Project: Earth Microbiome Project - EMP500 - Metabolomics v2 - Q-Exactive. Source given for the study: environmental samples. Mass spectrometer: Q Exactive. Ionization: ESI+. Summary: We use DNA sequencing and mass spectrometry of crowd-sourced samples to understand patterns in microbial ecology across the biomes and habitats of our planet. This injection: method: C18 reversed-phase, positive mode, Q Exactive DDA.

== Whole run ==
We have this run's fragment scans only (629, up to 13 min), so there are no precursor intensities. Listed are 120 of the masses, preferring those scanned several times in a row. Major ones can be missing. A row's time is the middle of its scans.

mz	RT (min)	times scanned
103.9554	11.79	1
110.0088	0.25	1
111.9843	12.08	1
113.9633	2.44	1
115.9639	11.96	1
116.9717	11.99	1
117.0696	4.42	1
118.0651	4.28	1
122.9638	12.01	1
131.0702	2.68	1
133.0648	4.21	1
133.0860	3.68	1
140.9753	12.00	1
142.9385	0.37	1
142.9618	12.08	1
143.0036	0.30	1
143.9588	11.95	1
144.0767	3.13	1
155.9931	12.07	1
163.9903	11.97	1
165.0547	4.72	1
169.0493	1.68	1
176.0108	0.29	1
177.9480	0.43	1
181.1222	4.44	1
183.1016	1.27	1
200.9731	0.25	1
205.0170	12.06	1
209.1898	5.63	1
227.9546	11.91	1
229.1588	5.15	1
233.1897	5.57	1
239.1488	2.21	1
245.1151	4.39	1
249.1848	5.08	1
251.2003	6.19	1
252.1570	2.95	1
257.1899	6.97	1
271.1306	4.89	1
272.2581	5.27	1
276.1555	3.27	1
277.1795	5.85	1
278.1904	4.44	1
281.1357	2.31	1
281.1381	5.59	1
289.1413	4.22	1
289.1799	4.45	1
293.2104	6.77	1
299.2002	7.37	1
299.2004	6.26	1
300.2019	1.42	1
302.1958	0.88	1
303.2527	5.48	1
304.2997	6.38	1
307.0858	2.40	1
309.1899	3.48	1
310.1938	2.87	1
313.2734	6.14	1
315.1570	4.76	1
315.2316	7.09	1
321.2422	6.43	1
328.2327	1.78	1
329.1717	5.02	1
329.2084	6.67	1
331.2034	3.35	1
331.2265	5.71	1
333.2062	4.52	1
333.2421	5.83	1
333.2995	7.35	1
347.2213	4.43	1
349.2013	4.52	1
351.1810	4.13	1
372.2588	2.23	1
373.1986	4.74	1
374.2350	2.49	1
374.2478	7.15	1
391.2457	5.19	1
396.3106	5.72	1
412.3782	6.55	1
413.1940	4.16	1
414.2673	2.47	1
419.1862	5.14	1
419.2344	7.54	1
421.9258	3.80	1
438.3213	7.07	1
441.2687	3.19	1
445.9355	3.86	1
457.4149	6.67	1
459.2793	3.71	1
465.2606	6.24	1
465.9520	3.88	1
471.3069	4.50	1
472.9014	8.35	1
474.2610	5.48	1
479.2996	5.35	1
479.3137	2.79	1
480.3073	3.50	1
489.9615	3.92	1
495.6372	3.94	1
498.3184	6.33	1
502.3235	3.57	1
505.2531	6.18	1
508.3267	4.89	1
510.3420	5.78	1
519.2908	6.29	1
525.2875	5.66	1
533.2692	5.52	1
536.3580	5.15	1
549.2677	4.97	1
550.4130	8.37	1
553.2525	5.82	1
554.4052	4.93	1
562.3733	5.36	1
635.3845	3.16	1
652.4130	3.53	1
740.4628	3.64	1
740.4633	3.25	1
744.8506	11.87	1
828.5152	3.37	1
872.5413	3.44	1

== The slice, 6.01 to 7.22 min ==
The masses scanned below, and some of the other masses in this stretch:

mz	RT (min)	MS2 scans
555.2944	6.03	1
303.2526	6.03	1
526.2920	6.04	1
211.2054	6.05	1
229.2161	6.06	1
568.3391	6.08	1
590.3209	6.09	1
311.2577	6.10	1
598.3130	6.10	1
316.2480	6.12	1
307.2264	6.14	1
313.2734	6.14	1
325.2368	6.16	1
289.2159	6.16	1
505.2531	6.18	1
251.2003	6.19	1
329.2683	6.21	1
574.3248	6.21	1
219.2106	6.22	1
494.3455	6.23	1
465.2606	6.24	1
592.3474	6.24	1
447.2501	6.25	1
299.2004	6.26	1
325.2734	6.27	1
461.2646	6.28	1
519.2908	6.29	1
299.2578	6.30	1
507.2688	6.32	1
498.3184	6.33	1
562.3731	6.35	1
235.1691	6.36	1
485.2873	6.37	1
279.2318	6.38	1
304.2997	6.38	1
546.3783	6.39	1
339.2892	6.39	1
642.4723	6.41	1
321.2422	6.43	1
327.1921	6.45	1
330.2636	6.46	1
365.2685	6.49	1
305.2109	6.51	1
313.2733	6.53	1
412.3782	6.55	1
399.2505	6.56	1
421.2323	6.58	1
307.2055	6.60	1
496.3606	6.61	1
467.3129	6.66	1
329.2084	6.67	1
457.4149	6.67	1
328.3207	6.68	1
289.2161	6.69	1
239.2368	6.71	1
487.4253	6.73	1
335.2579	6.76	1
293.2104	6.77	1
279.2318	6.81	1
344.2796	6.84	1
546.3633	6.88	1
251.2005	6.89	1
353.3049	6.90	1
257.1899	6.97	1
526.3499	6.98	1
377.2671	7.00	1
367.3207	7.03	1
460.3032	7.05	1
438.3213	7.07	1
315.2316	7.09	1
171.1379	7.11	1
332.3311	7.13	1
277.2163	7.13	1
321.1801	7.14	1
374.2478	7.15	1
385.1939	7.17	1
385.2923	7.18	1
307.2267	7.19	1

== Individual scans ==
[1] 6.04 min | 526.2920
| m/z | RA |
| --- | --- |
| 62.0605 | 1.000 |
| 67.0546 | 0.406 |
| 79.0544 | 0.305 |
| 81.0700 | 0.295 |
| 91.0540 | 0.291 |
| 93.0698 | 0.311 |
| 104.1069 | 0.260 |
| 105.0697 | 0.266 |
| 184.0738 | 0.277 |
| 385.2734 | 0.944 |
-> Composition C27H45NO7P+; not identified further. Class: Glycerophospholipids.
Peak formulas, by exact mass: 385.2734: C25H37O3+; 184.0738: C5H15NO4P+; 105.0697: C8H9+; 104.1069: C5H14NO+; 93.0698: C7H9+; 91.0540: C7H7+; 81.0700: C6H9+; 79.0544: C6H7+; 67.0546: C5H7+; 62.0605: C2H8NO+

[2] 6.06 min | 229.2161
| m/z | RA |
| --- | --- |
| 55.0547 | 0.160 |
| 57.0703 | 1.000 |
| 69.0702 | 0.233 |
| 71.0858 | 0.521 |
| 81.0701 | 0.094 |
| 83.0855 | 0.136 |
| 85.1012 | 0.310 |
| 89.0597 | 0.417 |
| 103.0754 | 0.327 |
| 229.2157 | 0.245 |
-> C14H28O2, [M+H]+: Myristic acid or an isomer (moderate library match). CCCCCCCCCCCCCC(=O)O Shorthand FA 14:0. Could also be FA 14:0. (Lipids and lipid-like molecules > Fatty Acyls).
Peak formulas, by exact mass: 229.2157: C14H29O2+ (precursor); 103.0754: C5H11O2+; 85.1012: C6H13+; 83.0855: C6H11+; 81.0701: C6H9+; 71.0858: C5H11+; 69.0702: C5H9+; 57.0703: C4H9+; 55.0547: C4H7+

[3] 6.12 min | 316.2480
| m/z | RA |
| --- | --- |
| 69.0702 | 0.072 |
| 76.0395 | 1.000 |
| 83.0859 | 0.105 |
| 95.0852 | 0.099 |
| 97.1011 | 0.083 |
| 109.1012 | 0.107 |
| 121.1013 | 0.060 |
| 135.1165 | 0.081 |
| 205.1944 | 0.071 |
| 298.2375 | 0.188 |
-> Level 3: related to the [M+H]+ ion of 3-hydroxytetradecanoyl glycine, CCCCCCCCCCCC(O)CC(=O)NCC(=O)O, with +CH2 (+14.0157 Da). Ion C17H34NO4+, neutral C17H33NO4. Most simply one more CH2 (methylated form or homolog), position undetermined.
Peak formulas, by exact mass: 298.2375: C17H32NO3+; 205.1944: C15H25+; 135.1165: C10H15+; 121.1013: C9H13+; 109.1012: C8H13+; 97.1011: C7H13+; 95.0852: C7H11+; 83.0859: C6H11+; 76.0395: C2H6NO2+; 69.0702: C5H9+

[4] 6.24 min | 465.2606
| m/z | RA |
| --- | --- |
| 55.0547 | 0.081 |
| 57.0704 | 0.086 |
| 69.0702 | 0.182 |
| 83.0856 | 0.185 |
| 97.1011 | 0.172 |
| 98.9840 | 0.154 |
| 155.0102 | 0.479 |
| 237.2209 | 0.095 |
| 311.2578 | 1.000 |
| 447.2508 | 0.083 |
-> Tentatively the lipid LPG 16:1 (C22H43O9P, [M+H-H2O]+).
Peak formulas, by exact mass: 447.2508: C22H40O7P+; 311.2578: C19H35O3+; 237.2209: C16H29O+; 155.0102: C3H8O5P+; 98.9840: H4O4P+; 97.1011: C7H13+; 83.0856: C6H11+; 69.0702: C5H9+; 57.0704: C4H9+; 55.0547: C4H7+

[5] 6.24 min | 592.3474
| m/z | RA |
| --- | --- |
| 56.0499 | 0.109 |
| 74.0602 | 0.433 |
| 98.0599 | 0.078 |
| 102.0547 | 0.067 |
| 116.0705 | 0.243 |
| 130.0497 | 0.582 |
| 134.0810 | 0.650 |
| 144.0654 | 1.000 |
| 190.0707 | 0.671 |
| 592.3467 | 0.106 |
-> Formula candidates: C32H50NO9+, score 0.86. By mass alone: 144.0654 C6H10NO3+, 134.0810 C5H12NO3+, 130.0497 C5H8NO3+, 116.0705 C5H10NO2+, 102.0547 C4H8NO2+, 98.0599 C5H8NO+, 74.0602 C3H8NO+, 56.0499 C3H6N+.

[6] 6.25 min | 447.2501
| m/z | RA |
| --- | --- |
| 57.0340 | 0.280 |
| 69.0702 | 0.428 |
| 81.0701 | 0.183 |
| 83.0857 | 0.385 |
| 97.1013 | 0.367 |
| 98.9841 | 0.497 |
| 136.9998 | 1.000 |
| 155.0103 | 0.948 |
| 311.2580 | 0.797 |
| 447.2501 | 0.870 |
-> Elutes with scan 4, and the two masses fit one molecule, C22H43O9P, as [M+H-H2O]+ there and [M+H-2H2O]+ here. Without that clue: Formula candidates: C22H40O7P+, score 0.44. By mass alone: 97.1013 C7H13+, 83.0857 C6H11+, 81.0701 C6H9+, 69.0702 C5H9+, 57.0340 C3H5O+.

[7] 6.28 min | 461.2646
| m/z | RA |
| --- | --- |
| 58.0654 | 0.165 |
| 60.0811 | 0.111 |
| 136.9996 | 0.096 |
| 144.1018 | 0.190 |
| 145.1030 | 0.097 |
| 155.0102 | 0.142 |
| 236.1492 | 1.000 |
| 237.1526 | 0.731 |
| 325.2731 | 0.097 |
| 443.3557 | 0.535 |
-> Tentative composition C25H37N2O6+.
Peak formulas, by exact mass: 236.1492: C10H22NO5+; 144.1018: C7H14NO2+; 60.0811: C3H10N+; 58.0654: C3H8N+

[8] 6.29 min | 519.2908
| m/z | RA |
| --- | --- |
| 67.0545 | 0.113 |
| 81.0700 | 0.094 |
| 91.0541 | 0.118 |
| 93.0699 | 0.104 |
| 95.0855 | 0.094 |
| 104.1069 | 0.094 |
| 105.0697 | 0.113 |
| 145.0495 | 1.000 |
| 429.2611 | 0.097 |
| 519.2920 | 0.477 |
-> By mass alone: 145.0495 C6H9O4+, 105.0697 C8H9+, 104.1069 C5H14NO+, 95.0855 C7H11+, 93.0699 C7H9+, 91.0541 C7H7+, 81.0700 C6H9+, 67.0545 C5H7+.

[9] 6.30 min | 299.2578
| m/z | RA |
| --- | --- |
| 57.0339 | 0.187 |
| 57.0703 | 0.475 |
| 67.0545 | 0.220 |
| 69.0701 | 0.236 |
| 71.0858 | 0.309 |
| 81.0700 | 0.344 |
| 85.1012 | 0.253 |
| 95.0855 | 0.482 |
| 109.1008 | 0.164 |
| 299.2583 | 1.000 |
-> Probably MG 15:0, C18H36O4, as [M+H-H2O]+.
Peak formulas, by exact mass: 299.2583: C18H35O3+ (precursor); 109.1008: C8H13+; 95.0855: C7H11+; 85.1012: C6H13+; 81.0700: C6H9+; 71.0858: C5H11+; 69.0701: C5H9+; 67.0545: C5H7+; 57.0703: C4H9+; 57.0339: C3H5O+

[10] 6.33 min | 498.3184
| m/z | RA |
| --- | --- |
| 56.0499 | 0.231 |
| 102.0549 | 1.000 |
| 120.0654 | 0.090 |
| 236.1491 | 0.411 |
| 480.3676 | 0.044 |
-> Tentative composition C23H49NO8P+.
Peak formulas, by exact mass: 236.1491: C10H22NO5+; 120.0654: C4H10NO3+; 102.0549: C4H8NO2+; 56.0499: C3H6N+
Ranked candidates for C23H48NO8P [M+H]+: CCCCCCCCCCCCCCCCOCC(O)COP(=O)(O)OC(C)C(N)C(=O)O, p=10%; something else, p=90%

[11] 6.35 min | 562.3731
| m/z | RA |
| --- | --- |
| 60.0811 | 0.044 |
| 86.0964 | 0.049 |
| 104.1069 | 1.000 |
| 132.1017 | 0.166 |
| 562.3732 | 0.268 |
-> [M+H]+ of C32H51NO7; a weak lead is LDGCC 22:6, CCC=CCC=CCC=CCC=CCC=CCC=CCCC(=O)OCC(O)COC(OCC[N+](C)(C)C)C(=O)[O-] or something close to it. Class: Glycerolipids.
Peak formulas, by exact mass: 562.3732: C32H52NO7+ (precursor); 132.1017: C6H14NO2+; 104.1069: C5H14NO+; 86.0964: C5H12N+; 60.0811: C3H10N+

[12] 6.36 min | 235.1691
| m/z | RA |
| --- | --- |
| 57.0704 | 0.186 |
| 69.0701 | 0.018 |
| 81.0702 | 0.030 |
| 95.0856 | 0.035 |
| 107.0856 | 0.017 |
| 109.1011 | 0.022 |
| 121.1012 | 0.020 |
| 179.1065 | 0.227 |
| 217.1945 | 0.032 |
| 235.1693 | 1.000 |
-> Likely 3,5-Ditert-butyl-4-hydroxybenzaldehyde, CC(C)(C)c1cc(C=O)cc(C(C)(C)C)c1O (C15H22O2, [M+H]+).
Peak formulas, by exact mass: 235.1693: C15H23O2+ (precursor); 179.1065: C11H15O2+ (*c1cc(C=O)cc(C(C)(C)C)c1O); 121.1012: C9H13+; 109.1011: C8H13+; 107.0856: C8H11+; 95.0856: C7H11+; 81.0702: C6H9+; 69.0701: C5H9+; 57.0704: C4H9+ (*C(C)(C)C)
Ranked candidates for C15H22O2 [M+H]+: 3,5-Ditert-butyl-4-hydroxybenzaldehyde, CC(C)(C)c1cc(C=O)cc(C(C)(C)C)c1O, p=84%; 3,5-Di-tert-butylsalicylaldehyde, CC(C)(C)c1cc(C=O)c(O)c(C(C)(C)C)c1, p=6%; something else, p=10%

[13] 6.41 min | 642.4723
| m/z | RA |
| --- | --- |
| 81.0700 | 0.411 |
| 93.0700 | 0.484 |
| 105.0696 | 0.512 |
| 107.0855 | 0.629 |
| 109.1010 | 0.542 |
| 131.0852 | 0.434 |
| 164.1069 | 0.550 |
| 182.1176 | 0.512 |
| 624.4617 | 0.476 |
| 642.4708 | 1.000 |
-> Composition C39H64NO6+; not identified further.
Peak formulas, by exact mass: 642.4708: C39H64NO6+ (precursor); 624.4617: C39H62NO5+; 182.1176: C10H16NO2+; 164.1069: C10H14NO+; 131.0852: C10H11+; 109.1010: C8H13+; 107.0855: C8H11+; 105.0696: C8H9+; 93.0700: C7H9+; 81.0700: C6H9+

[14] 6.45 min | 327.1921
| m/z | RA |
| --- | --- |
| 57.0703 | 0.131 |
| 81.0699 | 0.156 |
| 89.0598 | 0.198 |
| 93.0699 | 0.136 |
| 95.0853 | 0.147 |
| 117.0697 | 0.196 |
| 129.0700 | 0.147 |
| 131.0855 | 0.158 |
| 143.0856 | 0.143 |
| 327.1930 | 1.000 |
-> Composition C19H28NaO3+; not identified further. This ion alone may not settle the call.
Peak formulas, by exact mass: 327.1930: C19H28NaO3+ (precursor); 143.0856: C11H11+; 131.0855: C10H11+; 129.0700: C10H9+; 117.0697: C9H9+; 95.0853: C7H11+; 93.0699: C7H9+; 81.0699: C6H9+; 57.0703: C4H9+

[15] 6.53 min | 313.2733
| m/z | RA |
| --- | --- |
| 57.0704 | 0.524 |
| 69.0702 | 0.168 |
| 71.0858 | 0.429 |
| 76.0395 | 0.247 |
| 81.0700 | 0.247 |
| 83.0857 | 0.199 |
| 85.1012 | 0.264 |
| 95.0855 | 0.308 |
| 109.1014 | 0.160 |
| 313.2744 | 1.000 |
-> Probably MG 16:0, C19H38O4, as [M+H-H2O]+.
Peak formulas, by exact mass: 313.2744: C19H37O3+ (precursor); 109.1014: C8H13+; 95.0855: C7H11+; 85.1012: C6H13+; 83.0857: C6H11+; 81.0700: C6H9+; 71.0858: C5H11+; 69.0702: C5H9+; 57.0704: C4H9+

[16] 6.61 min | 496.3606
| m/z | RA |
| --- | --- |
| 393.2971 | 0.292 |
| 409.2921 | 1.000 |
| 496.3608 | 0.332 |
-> Tentative composition C26H51NNaO6+. This scan alone may not settle the call.
Peak formulas, by exact mass: 496.3608: C26H51NNaO6+ (precursor); 409.2921: C22H42NaO5+; 393.2971: C22H42NaO4+

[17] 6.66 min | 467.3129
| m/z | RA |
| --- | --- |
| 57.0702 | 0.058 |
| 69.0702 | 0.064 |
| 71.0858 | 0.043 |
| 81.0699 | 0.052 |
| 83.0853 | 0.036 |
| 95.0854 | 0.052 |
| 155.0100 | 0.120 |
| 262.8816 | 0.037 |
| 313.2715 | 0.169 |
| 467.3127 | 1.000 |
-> Tentative composition C28H44NaO4+. This ion alone may not settle the call.
Peak formulas, by exact mass: 467.3127: C28H44NaO4+ (precursor); 95.0854: C7H11+; 83.0853: C6H11+; 81.0699: C6H9+; 71.0858: C5H11+; 69.0702: C5H9+; 57.0702: C4H9+

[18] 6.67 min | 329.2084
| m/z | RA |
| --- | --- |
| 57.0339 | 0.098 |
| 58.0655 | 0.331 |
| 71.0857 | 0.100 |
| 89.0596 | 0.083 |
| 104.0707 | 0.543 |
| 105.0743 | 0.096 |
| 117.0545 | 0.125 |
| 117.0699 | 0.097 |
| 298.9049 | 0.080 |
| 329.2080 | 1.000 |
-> Tentative composition C19H30NaO3+. This scan alone may not settle the call.

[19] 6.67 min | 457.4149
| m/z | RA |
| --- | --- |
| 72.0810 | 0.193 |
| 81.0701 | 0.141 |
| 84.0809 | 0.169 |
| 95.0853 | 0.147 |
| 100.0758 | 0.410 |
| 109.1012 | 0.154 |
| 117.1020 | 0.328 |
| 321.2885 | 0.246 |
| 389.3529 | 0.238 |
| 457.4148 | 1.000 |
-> Ion C30H53N2O+, likely [M+H]+ of C30H52N2O; structure open.
Peak formulas, by exact mass: 457.4148: C30H53N2O+ (precursor); 389.3529: C25H45N2O+; 117.1020: C5H13N2O+; 109.1012: C8H13+; 100.0758: C5H10NO+; 95.0853: C7H11+; 84.0809: C5H10N+; 81.0701: C6H9+; 72.0810: C4H10N+

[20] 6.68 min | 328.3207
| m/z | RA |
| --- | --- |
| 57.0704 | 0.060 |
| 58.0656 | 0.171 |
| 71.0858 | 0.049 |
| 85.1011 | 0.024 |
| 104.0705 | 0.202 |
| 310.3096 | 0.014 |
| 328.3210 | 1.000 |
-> Likely carboxymethyl-hexadecyl-dimethylazanium, CCCCCCCCCCCCCCCC[N+](C)(C)CC(=O)[O-] or a close isomer (C20H41NO2, [M+H]+). Class: Carboxylic acids and derivatives.
Peak formulas, by exact mass: 328.3210: C20H42NO2+ (precursor); 310.3096: C20H40NO+; 104.0705: C4H10NO2+; 85.1011: C6H13+; 71.0858: C5H11+; 58.0656: C3H8N+; 57.0704: C4H9+

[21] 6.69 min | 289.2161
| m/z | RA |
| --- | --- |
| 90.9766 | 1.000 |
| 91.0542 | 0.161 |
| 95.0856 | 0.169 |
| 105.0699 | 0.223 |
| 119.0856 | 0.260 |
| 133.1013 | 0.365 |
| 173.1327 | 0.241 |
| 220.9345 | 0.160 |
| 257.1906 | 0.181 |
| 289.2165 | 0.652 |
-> Composition C19H29O2+; not identified further.
Peak formulas, by exact mass: 289.2165: C19H29O2+ (precursor); 257.1906: C18H25O+; 173.1327: C13H17+; 133.1013: C10H13+; 119.0856: C9H11+; 105.0699: C8H9+; 95.0856: C7H11+; 91.0542: C7H7+

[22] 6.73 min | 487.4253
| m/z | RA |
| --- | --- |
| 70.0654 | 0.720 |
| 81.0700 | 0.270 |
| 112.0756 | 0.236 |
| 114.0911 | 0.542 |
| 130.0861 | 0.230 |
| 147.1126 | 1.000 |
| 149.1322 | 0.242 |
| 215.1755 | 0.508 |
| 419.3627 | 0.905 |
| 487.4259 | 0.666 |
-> Tentative composition C31H55N2O2+.
Peak formulas, by exact mass: 487.4259: C31H55N2O2+ (precursor); 419.3627: C26H47N2O2+; 215.1755: C11H23N2O2+; 149.1322: C11H17+; 147.1126: C6H15N2O2+; 130.0861: C6H12NO2+; 114.0911: C6H12NO+; 112.0756: C6H10NO+; 81.0700: C6H9+; 70.0654: C4H8N+

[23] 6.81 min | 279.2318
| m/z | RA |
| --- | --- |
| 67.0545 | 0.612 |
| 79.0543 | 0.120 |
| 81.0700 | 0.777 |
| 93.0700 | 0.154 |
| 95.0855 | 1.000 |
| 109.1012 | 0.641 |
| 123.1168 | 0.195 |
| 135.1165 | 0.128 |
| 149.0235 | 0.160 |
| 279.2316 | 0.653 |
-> Composition C18H31O2+; not identified further. Class: Fatty Acyls.
Peak formulas, by exact mass: 279.2316: C18H31O2+ (precursor); 135.1165: C10H15+; 123.1168: C9H15+; 109.1012: C8H13+; 95.0855: C7H11+; 93.0700: C7H9+; 81.0700: C6H9+; 79.0543: C6H7+; 67.0545: C5H7+

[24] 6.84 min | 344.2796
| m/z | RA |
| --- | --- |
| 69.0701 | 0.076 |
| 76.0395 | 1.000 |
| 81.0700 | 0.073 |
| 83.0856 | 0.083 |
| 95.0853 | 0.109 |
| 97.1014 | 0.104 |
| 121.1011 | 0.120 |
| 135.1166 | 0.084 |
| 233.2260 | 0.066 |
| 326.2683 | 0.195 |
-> Composition C19H38NO4+; not identified further. Class: Carboxylic acids and derivatives.
Peak formulas, by exact mass: 326.2683: C19H36NO3+; 233.2260: C17H29+; 135.1166: C10H15+; 121.1011: C9H13+; 97.1014: C7H13+; 95.0853: C7H11+; 83.0856: C6H11+; 81.0700: C6H9+; 76.0395: C2H6NO2+; 69.0701: C5H9+

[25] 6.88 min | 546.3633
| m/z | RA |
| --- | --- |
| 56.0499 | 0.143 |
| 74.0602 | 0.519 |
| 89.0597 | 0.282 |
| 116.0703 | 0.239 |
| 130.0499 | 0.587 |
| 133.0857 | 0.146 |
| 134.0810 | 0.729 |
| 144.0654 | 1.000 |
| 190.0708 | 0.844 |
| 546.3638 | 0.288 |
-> Tentative composition C28H52NO9+.
Peak formulas, by exact mass: 546.3638: C28H52NO9+ (precursor); 190.0708: C7H12NO5+; 144.0654: C6H10NO3+; 134.0810: C5H12NO3+; 133.0857: C6H13O3+; 130.0499: C5H8NO3+; 116.0703: C5H10NO2+; 89.0597: C4H9O2+; 74.0602: C3H8NO+; 56.0499: C3H6N+

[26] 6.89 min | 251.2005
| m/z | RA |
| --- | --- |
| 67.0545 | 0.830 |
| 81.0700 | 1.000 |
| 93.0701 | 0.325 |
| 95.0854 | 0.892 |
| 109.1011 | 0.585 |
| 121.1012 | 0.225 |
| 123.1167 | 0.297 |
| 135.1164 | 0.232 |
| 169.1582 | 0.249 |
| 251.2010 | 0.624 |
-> Composition C16H27O2+; not identified further. Class: Fatty Acyls.
Peak formulas, by exact mass: 251.2010: C16H27O2+ (precursor); 169.1582: C11H21O+; 135.1164: C10H15+; 123.1167: C9H15+; 121.1012: C9H13+; 109.1011: C8H13+; 95.0854: C7H11+; 93.0701: C7H9+; 81.0700: C6H9+; 67.0545: C5H7+

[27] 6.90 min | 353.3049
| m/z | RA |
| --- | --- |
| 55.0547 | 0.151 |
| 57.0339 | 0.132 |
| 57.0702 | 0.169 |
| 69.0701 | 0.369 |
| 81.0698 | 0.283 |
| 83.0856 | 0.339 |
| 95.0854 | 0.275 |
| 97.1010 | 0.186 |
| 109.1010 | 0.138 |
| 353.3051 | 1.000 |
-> Composition C22H41O3+; not identified further. Class: Glycerolipids.
Peak formulas, by exact mass: 353.3051: C22H41O3+ (precursor); 109.1010: C8H13+; 97.1010: C7H13+; 95.0854: C7H11+; 83.0856: C6H11+; 81.0698: C6H9+; 69.0701: C5H9+; 57.0702: C4H9+; 57.0339: C3H5O+; 55.0547: C4H7+

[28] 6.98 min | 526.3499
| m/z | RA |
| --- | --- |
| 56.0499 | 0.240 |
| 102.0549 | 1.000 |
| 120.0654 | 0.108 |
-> Tentative composition C25H53NO8P+. This ion alone may not settle the call.
Peak formulas, by exact mass: 120.0654: C4H10NO3+; 102.0549: C4H8NO2+; 56.0499: C3H6N+

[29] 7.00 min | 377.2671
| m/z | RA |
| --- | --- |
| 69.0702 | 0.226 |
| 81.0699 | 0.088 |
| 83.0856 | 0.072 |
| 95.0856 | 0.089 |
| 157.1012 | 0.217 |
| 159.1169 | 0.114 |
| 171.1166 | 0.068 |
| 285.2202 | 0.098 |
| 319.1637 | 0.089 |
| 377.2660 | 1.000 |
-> By mass alone: 171.1166 C13H15+, 159.1169 C12H15+, 157.1012 C12H13+, 95.0856 C7H11+, 83.0856 C6H11+, 81.0699 C6H9+, 69.0702 C5H9+.

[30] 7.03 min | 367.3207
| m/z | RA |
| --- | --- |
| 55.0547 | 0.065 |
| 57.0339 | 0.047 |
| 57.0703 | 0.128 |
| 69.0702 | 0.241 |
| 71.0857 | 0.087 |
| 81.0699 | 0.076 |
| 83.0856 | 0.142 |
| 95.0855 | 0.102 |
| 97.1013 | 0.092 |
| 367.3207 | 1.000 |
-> Composition C23H43O3+; not identified further. Class: Glycerolipids.
Peak formulas, by exact mass: 367.3207: C23H43O3+ (precursor); 97.1013: C7H13+; 95.0855: C7H11+; 83.0856: C6H11+; 81.0699: C6H9+; 71.0857: C5H11+; 69.0702: C5H9+; 57.0703: C4H9+; 57.0339: C3H5O+; 55.0547: C4H7+

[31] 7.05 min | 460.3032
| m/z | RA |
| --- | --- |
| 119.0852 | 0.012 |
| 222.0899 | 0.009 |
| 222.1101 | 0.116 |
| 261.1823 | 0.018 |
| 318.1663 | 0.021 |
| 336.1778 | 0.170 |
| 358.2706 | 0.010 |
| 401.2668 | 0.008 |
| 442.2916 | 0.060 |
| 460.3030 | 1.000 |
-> Ion C25H43NNaO5+, likely [M+Na]+ of C25H43NO5; structure open.
Peak formulas, by exact mass: 460.3030: C25H43NNaO5+ (precursor); 442.2916: C25H41NNaO4+; 401.2668: C23H38NaO4+; 358.2706: C21H37NNaO2+; 336.1778: C16H27NNaO5+; 261.1823: C15H26NaO2+; 222.1101: C10H17NNaO3+; 119.0852: C9H11+

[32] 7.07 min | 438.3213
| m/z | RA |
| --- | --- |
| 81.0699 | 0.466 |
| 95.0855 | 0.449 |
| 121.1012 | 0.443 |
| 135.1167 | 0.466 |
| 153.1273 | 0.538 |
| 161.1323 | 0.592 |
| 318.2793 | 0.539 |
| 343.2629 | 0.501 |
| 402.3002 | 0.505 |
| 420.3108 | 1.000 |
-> Comes out with scan 31, and the two masses fit one molecule, C25H43NO5, as [M+Na]+ there and [M+H]+ here. So this ion is probably C25H44NO5+.
Peak formulas, by exact mass: 420.3108: C25H42NO4+; 402.3002: C25H40NO3+; 343.2629: C23H35O2+; 318.2793: C21H36NO+; 161.1323: C12H17+; 153.1273: C10H17O+; 135.1167: C10H15+; 121.1012: C9H13+; 95.0855: C7H11+; 81.0699: C6H9+

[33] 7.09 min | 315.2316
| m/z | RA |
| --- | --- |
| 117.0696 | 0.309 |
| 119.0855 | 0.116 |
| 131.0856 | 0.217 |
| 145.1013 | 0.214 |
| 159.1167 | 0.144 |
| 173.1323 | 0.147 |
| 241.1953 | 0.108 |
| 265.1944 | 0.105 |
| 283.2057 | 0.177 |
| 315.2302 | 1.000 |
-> Tentatively the lipid FA 20:5;O methyl ester (C21H32O3, [M+H-H2O]+).
Peak formulas, by exact mass: 315.2302: C21H31O2+ (precursor); 283.2057: C20H27O+; 265.1944: C20H25+; 241.1953: C18H25+; 173.1323: C13H17+; 159.1167: C12H15+; 145.1013: C11H13+; 131.0856: C10H11+; 119.0855: C9H11+; 117.0696: C9H9+

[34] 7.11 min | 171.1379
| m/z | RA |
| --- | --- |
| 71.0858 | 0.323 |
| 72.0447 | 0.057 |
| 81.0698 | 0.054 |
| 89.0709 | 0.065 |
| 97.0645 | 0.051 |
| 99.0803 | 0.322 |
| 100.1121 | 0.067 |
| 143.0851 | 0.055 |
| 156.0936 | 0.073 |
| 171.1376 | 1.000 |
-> Ion C10H19O2+, likely [M+H]+ of C10H18O2; structure open.
Peak formulas, by exact mass: 171.1376: C10H19O2+ (precursor); 99.0803: C6H11O+; 97.0645: C6H9O+; 81.0698: C6H9+; 71.0858: C5H11+

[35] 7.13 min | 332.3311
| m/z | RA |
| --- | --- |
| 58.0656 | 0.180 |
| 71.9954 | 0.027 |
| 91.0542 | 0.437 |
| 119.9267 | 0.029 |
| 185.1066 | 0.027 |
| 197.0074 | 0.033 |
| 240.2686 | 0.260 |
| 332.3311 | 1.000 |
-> Composition C23H42N+; not identified further. Class: Benzene and substituted derivatives.
Peak formulas, by exact mass: 332.3311: C23H42N+ (precursor); 240.2686: C16H34N+; 91.0542: C7H7+; 58.0656: C3H8N+

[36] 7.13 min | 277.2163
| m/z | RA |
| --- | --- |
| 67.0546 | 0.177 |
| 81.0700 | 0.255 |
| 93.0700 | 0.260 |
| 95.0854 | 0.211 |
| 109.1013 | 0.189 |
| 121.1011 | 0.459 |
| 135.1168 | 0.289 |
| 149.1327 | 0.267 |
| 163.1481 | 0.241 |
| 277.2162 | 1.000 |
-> Composition C18H29O2+; not identified further.
Peak formulas, by exact mass: 277.2162: C18H29O2+ (precursor); 163.1481: C12H19+; 149.1327: C11H17+; 135.1168: C10H15+; 121.1011: C9H13+; 109.1013: C8H13+; 95.0854: C7H11+; 93.0700: C7H9+; 81.0700: C6H9+; 67.0546: C5H7+

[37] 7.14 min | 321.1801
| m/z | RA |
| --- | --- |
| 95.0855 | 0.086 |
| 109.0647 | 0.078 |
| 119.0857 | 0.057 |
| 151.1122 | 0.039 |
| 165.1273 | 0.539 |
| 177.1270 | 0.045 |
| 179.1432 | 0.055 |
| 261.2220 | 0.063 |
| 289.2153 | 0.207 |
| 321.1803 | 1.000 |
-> By mass alone: 165.1273 C11H17O+, 119.0857 C9H11+, 109.0647 C7H9O+, 95.0855 C7H11+.

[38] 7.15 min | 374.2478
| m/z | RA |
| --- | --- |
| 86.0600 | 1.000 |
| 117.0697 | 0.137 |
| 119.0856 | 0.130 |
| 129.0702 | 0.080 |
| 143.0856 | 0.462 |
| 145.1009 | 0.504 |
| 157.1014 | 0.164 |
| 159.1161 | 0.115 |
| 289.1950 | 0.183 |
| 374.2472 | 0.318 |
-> Composition C26H32NO+; not identified further.
Peak formulas, by exact mass: 374.2472: C26H32NO+ (precursor); 289.1950: C22H25+; 159.1161: C12H15+; 157.1014: C12H13+; 145.1009: C11H13+; 143.0856: C11H11+; 129.0702: C10H9+; 119.0856: C9H11+; 117.0697: C9H9+; 86.0600: C4H8NO+

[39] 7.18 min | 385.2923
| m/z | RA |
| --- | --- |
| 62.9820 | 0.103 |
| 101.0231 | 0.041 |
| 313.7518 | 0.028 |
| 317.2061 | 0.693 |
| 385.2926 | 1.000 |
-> Composition C20H42NaO5+; not identified further. This ion alone may not settle the call.

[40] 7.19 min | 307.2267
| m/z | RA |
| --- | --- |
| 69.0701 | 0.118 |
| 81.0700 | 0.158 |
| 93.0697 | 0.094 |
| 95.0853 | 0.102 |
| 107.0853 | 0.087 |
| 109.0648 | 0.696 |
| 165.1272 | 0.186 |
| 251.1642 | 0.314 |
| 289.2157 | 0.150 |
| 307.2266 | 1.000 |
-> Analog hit: FA 18:3;O | [M+H-H2O]+ | delta +30.0106 | +CH2O. Ion formula C19H31O3+. The scaffold is a hypothesis.
Peak formulas, by exact mass: 307.2266: C19H31O3+ (precursor); 251.1642: C15H23O3+; 165.1272: C11H17O+; 109.0648: C7H9O+; 107.0853: C8H11+; 95.0853: C7H11+; 93.0697: C7H9+; 81.0700: C6H9+; 69.0701: C5H9+

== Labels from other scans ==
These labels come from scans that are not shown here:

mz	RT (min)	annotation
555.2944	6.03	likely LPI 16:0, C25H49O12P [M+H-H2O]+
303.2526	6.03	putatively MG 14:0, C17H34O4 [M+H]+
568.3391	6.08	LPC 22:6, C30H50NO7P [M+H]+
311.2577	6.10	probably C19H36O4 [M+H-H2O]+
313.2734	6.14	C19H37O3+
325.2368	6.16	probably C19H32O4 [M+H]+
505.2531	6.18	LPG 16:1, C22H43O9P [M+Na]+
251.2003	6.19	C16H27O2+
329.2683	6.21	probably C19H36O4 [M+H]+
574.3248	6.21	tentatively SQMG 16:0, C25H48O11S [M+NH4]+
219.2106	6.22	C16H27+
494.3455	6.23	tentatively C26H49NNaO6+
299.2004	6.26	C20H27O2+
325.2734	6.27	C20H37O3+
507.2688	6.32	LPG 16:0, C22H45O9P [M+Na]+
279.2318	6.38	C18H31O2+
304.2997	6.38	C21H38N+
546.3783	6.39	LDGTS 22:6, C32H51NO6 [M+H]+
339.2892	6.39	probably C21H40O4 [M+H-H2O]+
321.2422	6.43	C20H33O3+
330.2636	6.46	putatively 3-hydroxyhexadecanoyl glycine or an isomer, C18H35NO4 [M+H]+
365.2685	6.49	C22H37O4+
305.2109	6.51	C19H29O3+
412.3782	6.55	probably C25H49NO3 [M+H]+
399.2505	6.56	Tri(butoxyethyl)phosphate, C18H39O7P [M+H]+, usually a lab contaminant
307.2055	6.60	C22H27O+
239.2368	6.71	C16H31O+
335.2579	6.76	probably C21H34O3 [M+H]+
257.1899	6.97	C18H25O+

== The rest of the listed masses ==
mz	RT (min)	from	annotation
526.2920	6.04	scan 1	C27H45NO7P+
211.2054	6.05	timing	probably [M+H-H2O]+ of the molecule that gives 229.2161 (tentatively Myristic acid or an isomer)
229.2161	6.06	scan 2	tentatively Myristic acid or an isomer, C14H28O2 [M+H]+
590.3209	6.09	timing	probably [M+Na]+ of the molecule that gives 568.3391 (LPC 22:6)
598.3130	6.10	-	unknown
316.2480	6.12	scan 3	probably C17H33NO4 [M+H]+
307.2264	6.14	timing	probably [M+H-H2O]+ of the molecule that gives 325.2368 (C19H32O4)
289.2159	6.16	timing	probably [M+H-2H2O]+ of the molecule that gives 325.2368 (C19H32O4)
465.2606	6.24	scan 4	tentatively LPG 16:1, C22H43O9P [M+H-H2O]+
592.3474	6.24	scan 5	unknown
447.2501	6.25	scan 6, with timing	probably [M+H-2H2O]+ of the molecule that gives 465.2606 (tentatively LPG 16:1)
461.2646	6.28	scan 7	tentatively C25H37N2O6+
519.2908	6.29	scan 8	unknown
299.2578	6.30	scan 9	likely MG 15:0, C18H36O4 [M+H-H2O]+
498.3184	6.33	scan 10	tentatively C23H49NO8P+
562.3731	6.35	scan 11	tentatively LDGCC 22:6 or an isomer, C32H51NO7 [M+H]+
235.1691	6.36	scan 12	likely 3,5-Ditert-butyl-4-hydroxybenzaldehyde, C15H22O2 [M+H]+, usually a lab contaminant
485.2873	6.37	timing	probably [M+H]+ of the molecule that gives 507.2688 (LPG 16:0)
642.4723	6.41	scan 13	C39H64NO6+
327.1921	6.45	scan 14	probably C19H28NaO3+
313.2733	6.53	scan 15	likely MG 16:0, C19H38O4 [M+H-H2O]+
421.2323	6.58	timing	probably [M+Na]+ of the molecule that gives 399.2505 (Tri(butoxyethyl)phosphate), usually a lab contaminant
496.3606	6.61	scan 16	tentatively C26H51NNaO6+
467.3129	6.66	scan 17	tentatively C28H44NaO4+
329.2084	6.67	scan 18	tentatively C19H30NaO3+
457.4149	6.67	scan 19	probably C30H52N2O [M+H]+
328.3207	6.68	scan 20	likely carboxymethyl-hexadecyl-dimethylazanium or an isomer, C20H41NO2 [M+H]+, usually a lab contaminant
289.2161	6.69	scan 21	C19H29O2+
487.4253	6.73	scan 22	tentatively C31H55N2O2+
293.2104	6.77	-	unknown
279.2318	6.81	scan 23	C18H31O2+
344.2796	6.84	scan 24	C19H38NO4+
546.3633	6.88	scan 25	tentatively C28H52NO9+
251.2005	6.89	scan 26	C16H27O2+
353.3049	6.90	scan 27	C22H41O3+
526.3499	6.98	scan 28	tentatively C25H53NO8P+
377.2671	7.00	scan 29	unknown
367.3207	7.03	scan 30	C23H43O3+
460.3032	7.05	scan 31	probably C25H43NO5 [M+Na]+
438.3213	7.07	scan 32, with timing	probably [M+H]+ of the molecule that gives 460.3032 (C25H43NO5)
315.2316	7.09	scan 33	tentatively FA 20:5;O methyl ester, C21H32O3 [M+H-H2O]+
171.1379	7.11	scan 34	probably C10H18O2 [M+H]+
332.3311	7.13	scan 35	C23H42N+
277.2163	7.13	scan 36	C18H29O2+
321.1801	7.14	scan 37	unknown
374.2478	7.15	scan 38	C26H32NO+
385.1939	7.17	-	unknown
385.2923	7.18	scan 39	probably C20H42NaO5+
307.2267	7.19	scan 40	C19H31O3+

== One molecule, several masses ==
- At 6.06 min, 2 masses probably come from one molecule, tentatively Myristic acid or an isomer (C14H28O2): 229.2161 [M+H]+ and 211.2054 [M+H-H2O]+.
- At 6.08 min, 2 masses probably come from one molecule, LPC 22:6 (C30H50NO7P): 568.3391 [M+H]+ and 590.3209 [M+Na]+.
- At 6.16 min, 3 masses probably come from one molecule, C19H32O4: 325.2368 [M+H]+, 307.2264 [M+H-H2O]+ and 289.2159 [M+H-2H2O]+.
- At 6.24 min, 2 masses probably come from one molecule, tentatively LPG 16:1 (C22H43O9P): 465.2606 [M+H-H2O]+ and 447.2501 [M+H-2H2O]+.
- At 6.32 min, 2 masses probably come from one molecule, LPG 16:0 (C22H45O9P): 507.2688 [M+Na]+ and 485.2873 [M+H]+.
- At 6.56 min, 2 masses probably come from one molecule, Tri(butoxyethyl)phosphate (C18H39O7P), usually a lab contaminant: 399.2505 [M+H]+ and 421.2323 [M+Na]+.
- At 7.05 min, 2 masses probably come from one molecule, C25H43NO5: 460.3032 [M+Na]+ and 438.3213 [M+H]+.